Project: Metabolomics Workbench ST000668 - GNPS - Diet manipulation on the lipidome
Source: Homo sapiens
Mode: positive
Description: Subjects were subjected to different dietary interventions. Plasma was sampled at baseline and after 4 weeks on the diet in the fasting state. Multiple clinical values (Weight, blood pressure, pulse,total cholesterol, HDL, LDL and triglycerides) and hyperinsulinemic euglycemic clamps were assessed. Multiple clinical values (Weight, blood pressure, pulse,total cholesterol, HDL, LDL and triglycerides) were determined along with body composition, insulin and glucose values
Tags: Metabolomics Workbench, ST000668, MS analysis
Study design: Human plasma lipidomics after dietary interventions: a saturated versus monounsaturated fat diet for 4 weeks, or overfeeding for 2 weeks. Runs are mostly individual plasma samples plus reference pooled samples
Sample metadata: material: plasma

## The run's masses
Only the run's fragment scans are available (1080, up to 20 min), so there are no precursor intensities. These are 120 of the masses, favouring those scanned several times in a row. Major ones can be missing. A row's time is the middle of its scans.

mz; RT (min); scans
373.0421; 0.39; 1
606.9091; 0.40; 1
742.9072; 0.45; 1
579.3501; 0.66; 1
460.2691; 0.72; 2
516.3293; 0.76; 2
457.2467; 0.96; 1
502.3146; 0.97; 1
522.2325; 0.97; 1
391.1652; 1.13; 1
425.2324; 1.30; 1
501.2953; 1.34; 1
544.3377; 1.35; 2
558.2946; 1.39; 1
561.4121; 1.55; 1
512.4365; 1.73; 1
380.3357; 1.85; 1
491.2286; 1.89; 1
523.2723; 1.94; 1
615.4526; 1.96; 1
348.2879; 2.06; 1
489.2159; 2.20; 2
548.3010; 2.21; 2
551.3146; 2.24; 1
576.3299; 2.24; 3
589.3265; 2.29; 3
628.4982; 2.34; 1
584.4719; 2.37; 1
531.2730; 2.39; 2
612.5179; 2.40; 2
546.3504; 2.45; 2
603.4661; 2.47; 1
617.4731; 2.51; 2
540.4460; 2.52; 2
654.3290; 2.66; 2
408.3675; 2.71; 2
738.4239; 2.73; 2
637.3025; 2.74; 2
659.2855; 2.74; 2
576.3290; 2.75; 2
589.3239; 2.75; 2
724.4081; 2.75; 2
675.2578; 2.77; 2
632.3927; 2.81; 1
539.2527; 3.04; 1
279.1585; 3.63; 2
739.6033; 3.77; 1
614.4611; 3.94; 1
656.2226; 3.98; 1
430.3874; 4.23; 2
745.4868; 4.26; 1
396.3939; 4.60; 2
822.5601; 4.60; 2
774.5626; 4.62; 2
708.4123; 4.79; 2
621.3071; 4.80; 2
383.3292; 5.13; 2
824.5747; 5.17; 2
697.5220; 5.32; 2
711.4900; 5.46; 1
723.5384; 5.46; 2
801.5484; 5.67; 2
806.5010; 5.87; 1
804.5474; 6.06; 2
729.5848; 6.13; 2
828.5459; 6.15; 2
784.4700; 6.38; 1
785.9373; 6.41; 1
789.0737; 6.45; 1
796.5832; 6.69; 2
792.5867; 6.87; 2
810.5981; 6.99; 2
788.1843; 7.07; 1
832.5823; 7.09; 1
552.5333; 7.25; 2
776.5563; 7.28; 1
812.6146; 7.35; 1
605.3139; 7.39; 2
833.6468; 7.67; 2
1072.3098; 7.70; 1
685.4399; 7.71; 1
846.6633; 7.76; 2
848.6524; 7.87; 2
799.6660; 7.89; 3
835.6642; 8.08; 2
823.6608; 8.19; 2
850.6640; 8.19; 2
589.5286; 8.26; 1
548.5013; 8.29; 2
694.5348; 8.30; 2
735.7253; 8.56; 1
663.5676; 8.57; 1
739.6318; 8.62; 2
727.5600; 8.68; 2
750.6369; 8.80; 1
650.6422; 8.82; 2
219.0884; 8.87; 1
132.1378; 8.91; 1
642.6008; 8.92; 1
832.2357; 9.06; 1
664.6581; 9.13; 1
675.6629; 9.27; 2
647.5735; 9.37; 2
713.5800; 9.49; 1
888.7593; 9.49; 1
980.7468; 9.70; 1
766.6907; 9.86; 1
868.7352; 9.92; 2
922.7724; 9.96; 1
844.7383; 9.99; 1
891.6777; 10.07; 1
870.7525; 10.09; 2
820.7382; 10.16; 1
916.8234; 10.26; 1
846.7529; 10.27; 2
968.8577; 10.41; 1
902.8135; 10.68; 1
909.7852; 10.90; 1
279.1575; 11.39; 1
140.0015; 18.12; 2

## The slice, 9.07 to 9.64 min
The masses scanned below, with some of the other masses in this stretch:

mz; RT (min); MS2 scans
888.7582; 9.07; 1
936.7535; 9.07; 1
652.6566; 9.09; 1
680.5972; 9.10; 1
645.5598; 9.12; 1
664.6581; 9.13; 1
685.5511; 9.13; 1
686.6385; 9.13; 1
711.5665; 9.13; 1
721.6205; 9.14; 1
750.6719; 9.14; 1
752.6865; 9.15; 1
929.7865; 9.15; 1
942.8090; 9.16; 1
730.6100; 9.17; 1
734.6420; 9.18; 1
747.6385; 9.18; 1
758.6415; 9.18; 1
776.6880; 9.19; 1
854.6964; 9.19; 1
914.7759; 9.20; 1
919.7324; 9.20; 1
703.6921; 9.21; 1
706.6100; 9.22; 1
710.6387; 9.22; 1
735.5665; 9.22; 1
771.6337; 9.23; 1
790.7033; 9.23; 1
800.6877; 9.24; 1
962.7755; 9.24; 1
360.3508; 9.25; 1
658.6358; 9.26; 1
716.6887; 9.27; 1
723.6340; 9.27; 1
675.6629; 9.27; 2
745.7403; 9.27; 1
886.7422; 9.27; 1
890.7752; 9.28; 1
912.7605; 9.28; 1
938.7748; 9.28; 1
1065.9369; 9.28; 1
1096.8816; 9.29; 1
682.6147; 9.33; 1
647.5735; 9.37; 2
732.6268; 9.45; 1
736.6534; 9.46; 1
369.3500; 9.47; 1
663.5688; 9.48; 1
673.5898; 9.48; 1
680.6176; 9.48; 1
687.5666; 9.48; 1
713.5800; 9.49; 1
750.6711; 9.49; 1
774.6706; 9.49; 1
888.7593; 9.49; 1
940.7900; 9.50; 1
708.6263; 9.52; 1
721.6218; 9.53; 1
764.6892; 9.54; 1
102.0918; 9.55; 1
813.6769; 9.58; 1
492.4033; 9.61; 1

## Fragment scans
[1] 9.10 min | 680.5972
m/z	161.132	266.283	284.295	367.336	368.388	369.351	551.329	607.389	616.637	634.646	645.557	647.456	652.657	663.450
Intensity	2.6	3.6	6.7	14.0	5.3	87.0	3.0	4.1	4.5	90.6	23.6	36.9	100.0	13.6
Ion formula C45H78NO3+; adduct and structure open. Some main peaks are unassigned, so the spectrum may be mixed.

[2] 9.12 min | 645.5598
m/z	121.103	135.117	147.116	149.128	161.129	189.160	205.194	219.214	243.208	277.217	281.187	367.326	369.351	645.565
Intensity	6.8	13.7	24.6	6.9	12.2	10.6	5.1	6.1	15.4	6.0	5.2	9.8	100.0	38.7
Tentatively the lipid CE 18:4 (C45H72O2, [M+H]+). This scan alone may not settle the call. Estimated probability 0.53.
Fragment ions:
  135.117: C10H15+
  147.116: C11H15+
  205.194: C15H25+
  277.217: C18H29O2+
  281.187: C20H25O+
  369.351: C27H45+
  645.565: C45H73O2+ (precursor)

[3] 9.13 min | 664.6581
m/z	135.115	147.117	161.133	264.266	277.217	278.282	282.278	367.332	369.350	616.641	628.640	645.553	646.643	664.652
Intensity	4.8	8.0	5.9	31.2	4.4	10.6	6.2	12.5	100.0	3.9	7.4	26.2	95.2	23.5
Level 3: Cer 43:1;O2 | C43H85NO3 | [M+H]+.
Fragment ions:
  147.117: C11H15+
  161.133: C12H17+
  264.266: C18H34N+
  277.217: C18H29O2+
  278.282: C19H36N+
  282.278: C18H36NO+
  628.640: C43H82NO+ (loss of 2 H2O)
  646.643: C43H84NO2+ (loss of H2O)
  664.652: C43H86NO3+ (precursor)

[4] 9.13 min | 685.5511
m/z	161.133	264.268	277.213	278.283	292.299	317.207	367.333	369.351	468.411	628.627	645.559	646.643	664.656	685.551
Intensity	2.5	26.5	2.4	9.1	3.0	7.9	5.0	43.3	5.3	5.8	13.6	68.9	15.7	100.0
Tentative composition C45H74NaO3+. This scan alone may not settle the call.

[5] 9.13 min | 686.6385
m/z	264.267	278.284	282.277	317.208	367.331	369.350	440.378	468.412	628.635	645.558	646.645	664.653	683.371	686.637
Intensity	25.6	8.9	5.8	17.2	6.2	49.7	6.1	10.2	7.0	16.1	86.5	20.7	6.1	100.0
Comes out with scan 3, and the two masses fit one molecule, C43H85NO3, as [M+H]+ there and [M+Na]+ here. Likely the lipid Cer 43:1;O2 (C43H85NO3, [M+Na]+). Another ion of the same compound would help confirm this. Estimated probability 0.86.
Fragment ions:
  282.277: C18H36NO+
  686.637: C43H85NNaO3+ (precursor)

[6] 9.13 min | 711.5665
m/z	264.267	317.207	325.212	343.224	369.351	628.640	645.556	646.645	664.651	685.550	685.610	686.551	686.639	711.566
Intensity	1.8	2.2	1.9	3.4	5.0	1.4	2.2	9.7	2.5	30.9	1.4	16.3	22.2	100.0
Ion formula C47H76NaO3+; adduct and structure open. Another ion of the same compound would help confirm this.

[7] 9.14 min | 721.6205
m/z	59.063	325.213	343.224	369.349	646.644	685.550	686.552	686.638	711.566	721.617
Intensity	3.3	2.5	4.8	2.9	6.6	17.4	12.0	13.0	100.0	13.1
Tentative composition C47H81N2O3+. Another ion of the same compound would help confirm this. Some main peaks are unassigned, so the spectrum may be mixed.

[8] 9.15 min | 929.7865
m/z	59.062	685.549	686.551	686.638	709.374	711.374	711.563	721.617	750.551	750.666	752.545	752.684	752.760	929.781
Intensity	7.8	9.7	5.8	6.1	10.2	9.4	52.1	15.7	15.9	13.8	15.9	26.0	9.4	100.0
Tentative composition C57H105N2O7+. Another ion of the same compound would help confirm this.

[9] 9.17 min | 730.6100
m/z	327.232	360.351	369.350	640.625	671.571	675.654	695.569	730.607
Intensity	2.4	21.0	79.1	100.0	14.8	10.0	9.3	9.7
Ion formula C49H80NO3+; adduct and structure open. Some main peaks are unassigned, so the spectrum may be mixed.

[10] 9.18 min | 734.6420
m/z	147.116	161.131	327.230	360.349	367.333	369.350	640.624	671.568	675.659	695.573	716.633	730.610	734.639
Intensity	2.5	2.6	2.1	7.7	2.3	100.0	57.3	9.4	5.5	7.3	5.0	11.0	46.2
Tentatively the lipid CE 22:4;O (C49H80O3, [M+NH4]+). Estimated probability 0.55.
Fragment ions:
  360.349: C21H46NO3+
  369.350: C27H45+
  716.633: C49H82NO2+ (loss of H2O)
  734.639: C49H84NO3+ (precursor)

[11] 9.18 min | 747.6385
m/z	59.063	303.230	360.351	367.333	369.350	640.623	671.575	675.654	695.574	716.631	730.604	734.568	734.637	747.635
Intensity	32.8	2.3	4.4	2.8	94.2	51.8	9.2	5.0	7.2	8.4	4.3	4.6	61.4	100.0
Ion formula C49H83N2O3+; adduct and structure open. Another ion of the same compound would help confirm this. Estimated probability 0.91.
Fragment ions:
  671.575: C47H75O2+ (loss of C2H8N2O)
  675.654: C47H83N2+ (loss of C2O3)
  747.635: C49H83N2O3+ (precursor)

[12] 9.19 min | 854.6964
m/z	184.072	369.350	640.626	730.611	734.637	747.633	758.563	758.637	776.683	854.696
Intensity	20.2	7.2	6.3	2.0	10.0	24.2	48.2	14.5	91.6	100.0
Tentative composition C50H97NO7P+. This scan alone may not settle the call.

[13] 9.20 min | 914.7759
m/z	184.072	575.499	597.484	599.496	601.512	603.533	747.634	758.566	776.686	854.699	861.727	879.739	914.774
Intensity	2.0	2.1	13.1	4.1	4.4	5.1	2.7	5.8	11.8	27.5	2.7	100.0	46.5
Likely formula C57H100O7 ([M+NH4]+, ion C57H104NO7+). Estimated probability 0.91. Class: Glycerolipids. This scan alone may not settle the call.
Fragment ions:
  597.484: C39H65O4+
  603.533: C39H71O4+
  879.739: C57H99O6+ (loss of H2O + NH3)
  914.774: C57H104NO7+ (precursor)

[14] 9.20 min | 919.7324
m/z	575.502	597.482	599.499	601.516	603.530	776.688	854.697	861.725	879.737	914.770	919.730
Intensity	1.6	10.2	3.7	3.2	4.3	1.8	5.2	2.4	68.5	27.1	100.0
Appears at about the same time as scan 13, and together they fit one molecule, C57H100O7, as [M+NH4]+ there and [M+Na]+ here. The ion is then C57H100NaO7+.

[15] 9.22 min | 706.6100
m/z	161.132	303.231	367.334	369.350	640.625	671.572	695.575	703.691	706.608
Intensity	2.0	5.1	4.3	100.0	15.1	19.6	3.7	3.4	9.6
[M+NH4]+ of CE 20:4;O, C47H76O3. Estimated probability 0.96.
Fragment ions:
  303.231: C20H31O2+
  367.334: C27H43+
  369.350: C27H45+
  671.572: C47H75O2+ (loss of H2O + NH3)
  706.608: C47H80NO3+ (precursor)

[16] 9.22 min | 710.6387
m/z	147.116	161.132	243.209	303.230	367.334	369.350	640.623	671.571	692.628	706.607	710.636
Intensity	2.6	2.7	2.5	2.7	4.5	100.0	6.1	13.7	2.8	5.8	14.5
Tentative formulas, best first: C47H84NO3+, score 0.63. Assuming C47H84NO3+: fragments: 369.350 C27H45+, 367.334 C27H43+. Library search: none.

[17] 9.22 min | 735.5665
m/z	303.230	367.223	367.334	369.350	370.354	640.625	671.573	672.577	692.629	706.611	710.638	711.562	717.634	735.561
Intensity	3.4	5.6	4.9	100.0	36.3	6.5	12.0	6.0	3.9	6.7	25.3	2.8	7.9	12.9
Tentatively the lipid CE 22:6;O (C49H76O3, [M+Na]+). Another ion of the same compound would help confirm this. Estimated probability 0.63.

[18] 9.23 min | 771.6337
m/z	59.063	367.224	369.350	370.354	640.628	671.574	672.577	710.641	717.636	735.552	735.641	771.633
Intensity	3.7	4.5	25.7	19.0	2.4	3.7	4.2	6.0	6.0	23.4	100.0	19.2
Tentative composition C44H88N2O6P+. This scan alone may not settle the call.

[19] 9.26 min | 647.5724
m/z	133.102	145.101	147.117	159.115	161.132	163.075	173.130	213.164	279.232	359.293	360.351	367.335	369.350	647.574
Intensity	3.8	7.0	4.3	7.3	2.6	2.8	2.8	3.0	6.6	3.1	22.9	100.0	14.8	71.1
Likely the lipid CE 18:3 (C45H74O2, [M+H]+). Estimated probability 0.89.
Fragment ions:
  145.101: C11H13+
  147.117: C11H15+
  279.232: C18H31O2+
  367.335: C27H43+
  369.350: C27H45+
  647.574: C45H75O2+ (precursor)

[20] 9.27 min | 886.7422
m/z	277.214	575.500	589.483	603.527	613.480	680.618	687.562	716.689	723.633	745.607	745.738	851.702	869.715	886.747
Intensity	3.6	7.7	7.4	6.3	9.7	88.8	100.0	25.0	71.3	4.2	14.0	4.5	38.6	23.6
Ion formula C55H100NO7+; adduct and structure open. Estimated probability 0.93. Class: Glycerolipids. This scan alone may not settle the call.
Fragment ions:
  575.500: C37H67O4+
  589.483: C37H65O5+
  613.480: C39H65O5+
  680.618: C42H82NO5+
  716.689: C47H90NO3+
  723.633: C48H83O4+
  745.738: C50H97O3+
  869.715: C55H97O7+ (loss of NH3)
  886.747: C55H100NO7+ (precursor)

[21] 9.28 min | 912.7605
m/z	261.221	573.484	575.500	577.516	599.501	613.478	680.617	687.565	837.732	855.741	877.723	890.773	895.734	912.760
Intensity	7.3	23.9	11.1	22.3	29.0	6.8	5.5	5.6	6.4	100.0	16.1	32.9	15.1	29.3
Ion formula C55H103NNaO7+; adduct and structure open. Another ion of the same compound would help confirm this. Estimated probability 0.97.
Fragment ions:
  261.221: C18H29O+
  613.478: C37H66NaO5+
  895.734: C55H100NaO7+ (loss of NH3)
  912.760: C55H103NNaO7+ (precursor)

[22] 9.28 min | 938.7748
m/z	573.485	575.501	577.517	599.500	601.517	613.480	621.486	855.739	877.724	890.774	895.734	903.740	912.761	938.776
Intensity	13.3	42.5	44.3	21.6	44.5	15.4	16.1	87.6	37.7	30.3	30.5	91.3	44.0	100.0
Tentative composition C57H105NNaO7+. Another ion of the same compound would help confirm this. Estimated probability 0.51.
Fragment ions:
  621.486: C39H66NaO4+
  877.724: C55H98NaO6+ (loss of C2H7NO)
  895.734: C55H100NaO7+ (loss of C2H5N)
  938.776: C57H105NNaO7+ (precursor)

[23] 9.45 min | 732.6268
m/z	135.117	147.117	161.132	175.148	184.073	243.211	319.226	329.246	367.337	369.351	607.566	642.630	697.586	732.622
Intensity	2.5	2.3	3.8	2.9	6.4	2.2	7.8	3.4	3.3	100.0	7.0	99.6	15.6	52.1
Tentatively the lipid CE 22:5;O (C49H78O3, [M+NH4]+). This scan alone may not settle the call. Estimated probability 0.65.
Fragment ions:
  319.226: C20H31O3+
  369.351: C27H45+
  697.586: C49H77O2+ (loss of H2O + NH3)
  732.622: C49H82NO3+ (precursor)

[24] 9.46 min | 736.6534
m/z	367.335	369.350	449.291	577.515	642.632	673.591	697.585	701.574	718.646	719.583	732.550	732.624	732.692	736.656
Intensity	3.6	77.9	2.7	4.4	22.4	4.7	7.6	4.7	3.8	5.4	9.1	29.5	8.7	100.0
Likely formula C49H82O3 ([M+NH4]+, ion C49H86NO3+). Estimated probability 0.87. Class: Steroids and steroid derivatives. This scan alone may not settle the call.
Fragment ions:
  367.335: C27H43+
  369.350: C27H45+
  673.591: C47H77O2+
  718.646: C49H84NO2+ (loss of H2O)
  736.656: C49H86NO3+ (precursor)
Chance of each structure for C49H82O3 [M+NH4]+:
  CCCCCc1oc(CCCCCCCCCCC(=O)OC2CCC3(C)C(=CCC4C3CCC3(C)C(C(C)CCCC(C)C)CCC43)C2)c(C)c1C (19%)
  CCCc1oc(CCCCCCCCCCCCC(=O)OC2CCC3(C)C(=CCC4C3CCC3(C)C(C(C)CCCC(C)C)CCC43)C2)c(C)c1C (4%)
  none of these (77%)

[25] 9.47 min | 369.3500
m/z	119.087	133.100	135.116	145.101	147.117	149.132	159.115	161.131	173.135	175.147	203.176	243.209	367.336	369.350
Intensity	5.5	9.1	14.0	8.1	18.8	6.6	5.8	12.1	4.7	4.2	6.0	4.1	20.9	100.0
Ion formula C27H45+; adduct and structure open. Estimated probability 1.00.
Fragment ions:
  119.087: C9H11+
  133.100: C10H13+
  135.116: C10H15+
  145.101: C11H13+
  147.117: C11H15+
  149.132: C11H17+
  159.115: C12H15+
  161.131: C12H17+
  175.147: C13H19+
  243.209: C18H27+
  369.350: C27H45+ (precursor)

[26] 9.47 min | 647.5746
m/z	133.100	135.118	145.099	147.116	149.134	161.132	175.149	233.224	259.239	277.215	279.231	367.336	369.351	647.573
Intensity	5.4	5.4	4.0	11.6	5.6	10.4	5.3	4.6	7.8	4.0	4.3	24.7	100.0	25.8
Likely the lipid CE 18:3 (C45H74O2, [M+H]+). Estimated probability 0.88.
Fragment ions:
  133.100: C10H13+
  135.118: C10H15+
  147.116: C11H15+
  149.134: C11H17+
  161.132: C12H17+
  175.149: C13H19+
  233.224: C17H29+
  277.215: C18H29O2+
  279.231: C18H31O2+
  367.336: C27H43+
  369.351: C27H45+
  647.573: C45H75O2+ (precursor)

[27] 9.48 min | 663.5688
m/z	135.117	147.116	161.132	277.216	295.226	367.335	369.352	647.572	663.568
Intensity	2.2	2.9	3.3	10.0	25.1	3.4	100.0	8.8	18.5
Likely formula C45H74O3 ([M+H]+, ion C45H75O3+). Estimated probability 1.00. Class: Steroids and steroid derivatives.
Fragment ions:
  277.216: C18H29O2+
  295.226: C18H31O3+
  369.352: C27H45+
  663.568: C45H75O3+ (precursor)
Chance of each structure for C45H74O3 [M+H]+:
  CCCCCc1oc(CCCCCCC(=O)OC2CCC3(C)C(=CCC4C3CCC3(C)C(C(C)CCCC(C)C)CCC43)C2)c(C)c1C (14%)
  none of these (86%)

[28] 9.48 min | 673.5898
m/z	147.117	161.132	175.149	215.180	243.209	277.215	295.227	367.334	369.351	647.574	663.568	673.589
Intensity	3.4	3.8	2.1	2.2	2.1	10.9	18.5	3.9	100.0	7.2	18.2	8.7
Tentatively the lipid CE 20:4 (C47H76O2, [M+H]+). Estimated probability 0.59.
Fragment ions:
  277.215: C18H29O2+
  369.351: C27H45+
  647.574: C45H75O2+ (loss of C2H2)
  673.589: C47H77O2+ (precursor)

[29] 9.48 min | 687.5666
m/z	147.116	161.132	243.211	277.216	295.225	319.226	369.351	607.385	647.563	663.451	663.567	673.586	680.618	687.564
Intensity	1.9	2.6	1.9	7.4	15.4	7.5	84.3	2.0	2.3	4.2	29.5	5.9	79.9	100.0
Tentative composition C47H75O3+. Another ion of the same compound would help confirm this.

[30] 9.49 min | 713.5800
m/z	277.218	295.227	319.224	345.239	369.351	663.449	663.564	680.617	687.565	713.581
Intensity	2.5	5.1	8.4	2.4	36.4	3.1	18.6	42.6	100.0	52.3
Tentative composition C47H78NaO3+. Another ion of the same compound would help confirm this. Estimated probability 0.69.
Fragment ions:
  295.227: C18H31O3+
  713.581: C47H78NaO3+ (precursor)

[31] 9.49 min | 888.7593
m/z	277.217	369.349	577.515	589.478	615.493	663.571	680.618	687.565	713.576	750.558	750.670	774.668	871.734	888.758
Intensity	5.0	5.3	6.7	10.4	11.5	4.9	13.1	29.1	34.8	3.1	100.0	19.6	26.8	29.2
Tentative composition C55H102NO7+.
Fragment ions:
  277.217: C18H29O2+
  369.349: C27H45+
  577.515: C37H69O4+
  589.478: C37H65O5+
  615.493: C39H67O5+
  680.618: C42H82NO5+
  774.668: C52H88NO3+
  871.734: C55H99O7+ (loss of NH3)
  888.758: C55H102NO7+ (precursor)

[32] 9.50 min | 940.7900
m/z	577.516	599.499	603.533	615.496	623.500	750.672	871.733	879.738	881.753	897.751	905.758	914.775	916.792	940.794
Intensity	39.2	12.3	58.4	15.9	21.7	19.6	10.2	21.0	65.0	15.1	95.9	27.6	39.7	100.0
Tentative composition C59H106NO7+. This scan alone may not settle the call. Estimated probability 0.81.
Fragment ions:
  577.516: C37H69O4+
  599.499: C39H67O4+
  603.533: C39H71O4+
  615.496: C39H67O5+
  623.500: C41H67O4+
  750.672: C50H88NO3+
  871.733: C55H99O7+ (loss of C4H7N)
  879.738: C57H99O6+ (loss of C2H7NO)
  881.753: C57H101O6+ (loss of C2H5NO)
  897.751: C57H101O7+ (loss of C2H5N)
  905.758: C59H101O6+ (loss of H2O + NH3)
  914.775: C57H104NO7+ (loss of C2H2)
  940.794: C59H106NO7+ (precursor)

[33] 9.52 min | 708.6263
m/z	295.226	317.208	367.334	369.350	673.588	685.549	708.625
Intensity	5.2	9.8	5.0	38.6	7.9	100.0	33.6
Likely formula C47H78O3 ([M+NH4]+, ion C47H82NO3+). Some main peaks are unassigned, so the spectrum may be mixed.

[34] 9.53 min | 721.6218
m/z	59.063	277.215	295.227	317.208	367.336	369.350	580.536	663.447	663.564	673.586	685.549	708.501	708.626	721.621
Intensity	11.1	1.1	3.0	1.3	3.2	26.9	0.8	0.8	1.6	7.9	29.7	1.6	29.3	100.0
Tentative composition C47H81N2O3+. Another ion of the same compound would help confirm this.

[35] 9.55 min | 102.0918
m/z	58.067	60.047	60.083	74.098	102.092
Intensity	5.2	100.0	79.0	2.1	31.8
Tentative composition C5H12NO+.

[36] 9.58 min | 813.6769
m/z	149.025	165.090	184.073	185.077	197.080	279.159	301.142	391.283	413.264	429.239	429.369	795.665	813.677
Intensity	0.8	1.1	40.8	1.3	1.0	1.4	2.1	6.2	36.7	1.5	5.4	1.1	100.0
Likely formula C47H93N2O6P ([M+H]+, ion C47H94N2O6P+).

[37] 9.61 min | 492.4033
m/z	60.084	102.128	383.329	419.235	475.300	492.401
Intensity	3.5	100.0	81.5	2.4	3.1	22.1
Ion formula C30H54NO4+; adduct and structure open. Estimated probability 0.96.
Fragment ions:
  383.329: C27H43O+
  492.401: C30H54NO4+ (precursor)

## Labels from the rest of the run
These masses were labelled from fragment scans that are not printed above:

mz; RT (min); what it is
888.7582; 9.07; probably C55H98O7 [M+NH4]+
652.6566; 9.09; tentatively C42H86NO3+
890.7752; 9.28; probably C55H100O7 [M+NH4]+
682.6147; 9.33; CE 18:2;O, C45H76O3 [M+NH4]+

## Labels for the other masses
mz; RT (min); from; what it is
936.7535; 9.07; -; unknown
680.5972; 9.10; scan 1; probably C45H78NO3+ (the spectrum may be mixed)
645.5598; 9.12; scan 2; tentatively CE 18:4, C45H72O2 [M+H]+
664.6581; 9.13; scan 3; Cer 43:1;O2, C43H85NO3 [M+H]+
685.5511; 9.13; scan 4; tentatively C45H74NaO3+
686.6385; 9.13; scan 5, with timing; probably [M+Na]+ of the molecule that gives 664.6581 (Cer 43:1;O2)
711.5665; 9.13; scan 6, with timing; probably [M+Na]+ of the molecule that gives 706.6100 (CE 20:4;O)
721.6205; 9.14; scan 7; tentatively C47H81N2O3+ (the spectrum may be mixed)
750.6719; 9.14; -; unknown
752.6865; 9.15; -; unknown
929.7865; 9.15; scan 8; tentatively C57H105N2O7+
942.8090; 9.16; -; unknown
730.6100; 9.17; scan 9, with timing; probably [M+NH4]+ of the molecule that gives 735.5665 (tentatively CE 22:6;O)
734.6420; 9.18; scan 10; tentatively CE 22:4;O, C49H80O3 [M+NH4]+
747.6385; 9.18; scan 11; probably C49H83N2O3+
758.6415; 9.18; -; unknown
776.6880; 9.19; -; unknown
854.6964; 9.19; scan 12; tentatively C50H97NO7P+
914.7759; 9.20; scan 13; probably C57H100O7 [M+NH4]+
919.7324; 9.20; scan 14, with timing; probably [M+Na]+ of the molecule that gives 914.7759 (C57H100O7)
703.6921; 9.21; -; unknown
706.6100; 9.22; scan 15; CE 20:4;O, C47H76O3 [M+NH4]+
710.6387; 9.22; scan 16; unknown
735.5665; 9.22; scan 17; tentatively CE 22:6;O, C49H76O3 [M+Na]+
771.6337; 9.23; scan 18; tentatively C44H88N2O6P+
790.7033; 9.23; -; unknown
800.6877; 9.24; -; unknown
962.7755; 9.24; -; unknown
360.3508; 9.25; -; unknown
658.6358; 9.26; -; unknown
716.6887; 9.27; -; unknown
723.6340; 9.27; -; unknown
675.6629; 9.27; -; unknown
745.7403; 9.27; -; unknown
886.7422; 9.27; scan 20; probably C55H100NO7+
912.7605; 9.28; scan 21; probably C55H103NNaO7+
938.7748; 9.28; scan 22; tentatively C57H105NNaO7+
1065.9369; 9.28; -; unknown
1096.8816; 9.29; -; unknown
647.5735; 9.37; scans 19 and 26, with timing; likely CE 18:3, C45H74O2 [M+H]+, though it may just be [M+H-H2O]+ of the molecule that gives 682.6147 (CE 18:2;O)
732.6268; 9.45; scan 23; tentatively CE 22:5;O, C49H78O3 [M+NH4]+
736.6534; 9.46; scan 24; probably C49H82O3 [M+NH4]+
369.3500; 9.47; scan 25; C27H45+
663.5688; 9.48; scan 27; probably C45H74O3 [M+H]+
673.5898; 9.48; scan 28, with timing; tentatively CE 20:4, C47H76O2 [M+H]+, though it may just be [M+H-H2O]+ of the molecule that gives 708.6263 (C47H78O3)
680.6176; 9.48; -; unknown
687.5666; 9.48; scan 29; tentatively C47H75O3+
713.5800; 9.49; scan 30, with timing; probably [M+Na]+ of the molecule that gives 708.6263 (C47H78O3)
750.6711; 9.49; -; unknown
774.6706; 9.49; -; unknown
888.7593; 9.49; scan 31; tentatively C55H102NO7+
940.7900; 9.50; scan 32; tentatively C59H106NO7+
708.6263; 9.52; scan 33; probably C47H78O3 [M+NH4]+ (the spectrum may be mixed)
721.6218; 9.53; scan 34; tentatively C47H81N2O3+
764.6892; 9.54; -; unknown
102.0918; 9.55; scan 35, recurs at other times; tentatively C5H12NO+ (perhaps background, or a peak's tail)
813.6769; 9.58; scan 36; probably C47H93N2O6P [M+H]+
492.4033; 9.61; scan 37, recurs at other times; C30H54NO4+ (perhaps background, or a peak's tail)

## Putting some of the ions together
- At 9.13 min, 2 masses probably come from one molecule, Cer 43:1;O2 (C43H85NO3): 664.6581 [M+H]+ and 686.6385 [M+Na]+.
- At 9.20 min, 2 masses probably come from one molecule, C57H100O7: 914.7759 [M+NH4]+ and 919.7324 [M+Na]+.
- At 9.22 min, 2 masses probably come from one molecule, CE 20:4;O (C47H76O3): 706.6100 [M+NH4]+ and 711.5665 [M+Na]+.
- At 9.22 min, 2 masses probably come from one molecule, tentatively CE 22:6;O (C49H76O3): 735.5665 [M+Na]+ and 730.6100 [M+NH4]+.
- At 9.52 min, 2 masses probably come from one molecule, C47H78O3: 708.6263 [M+NH4]+ and 713.5800 [M+Na]+.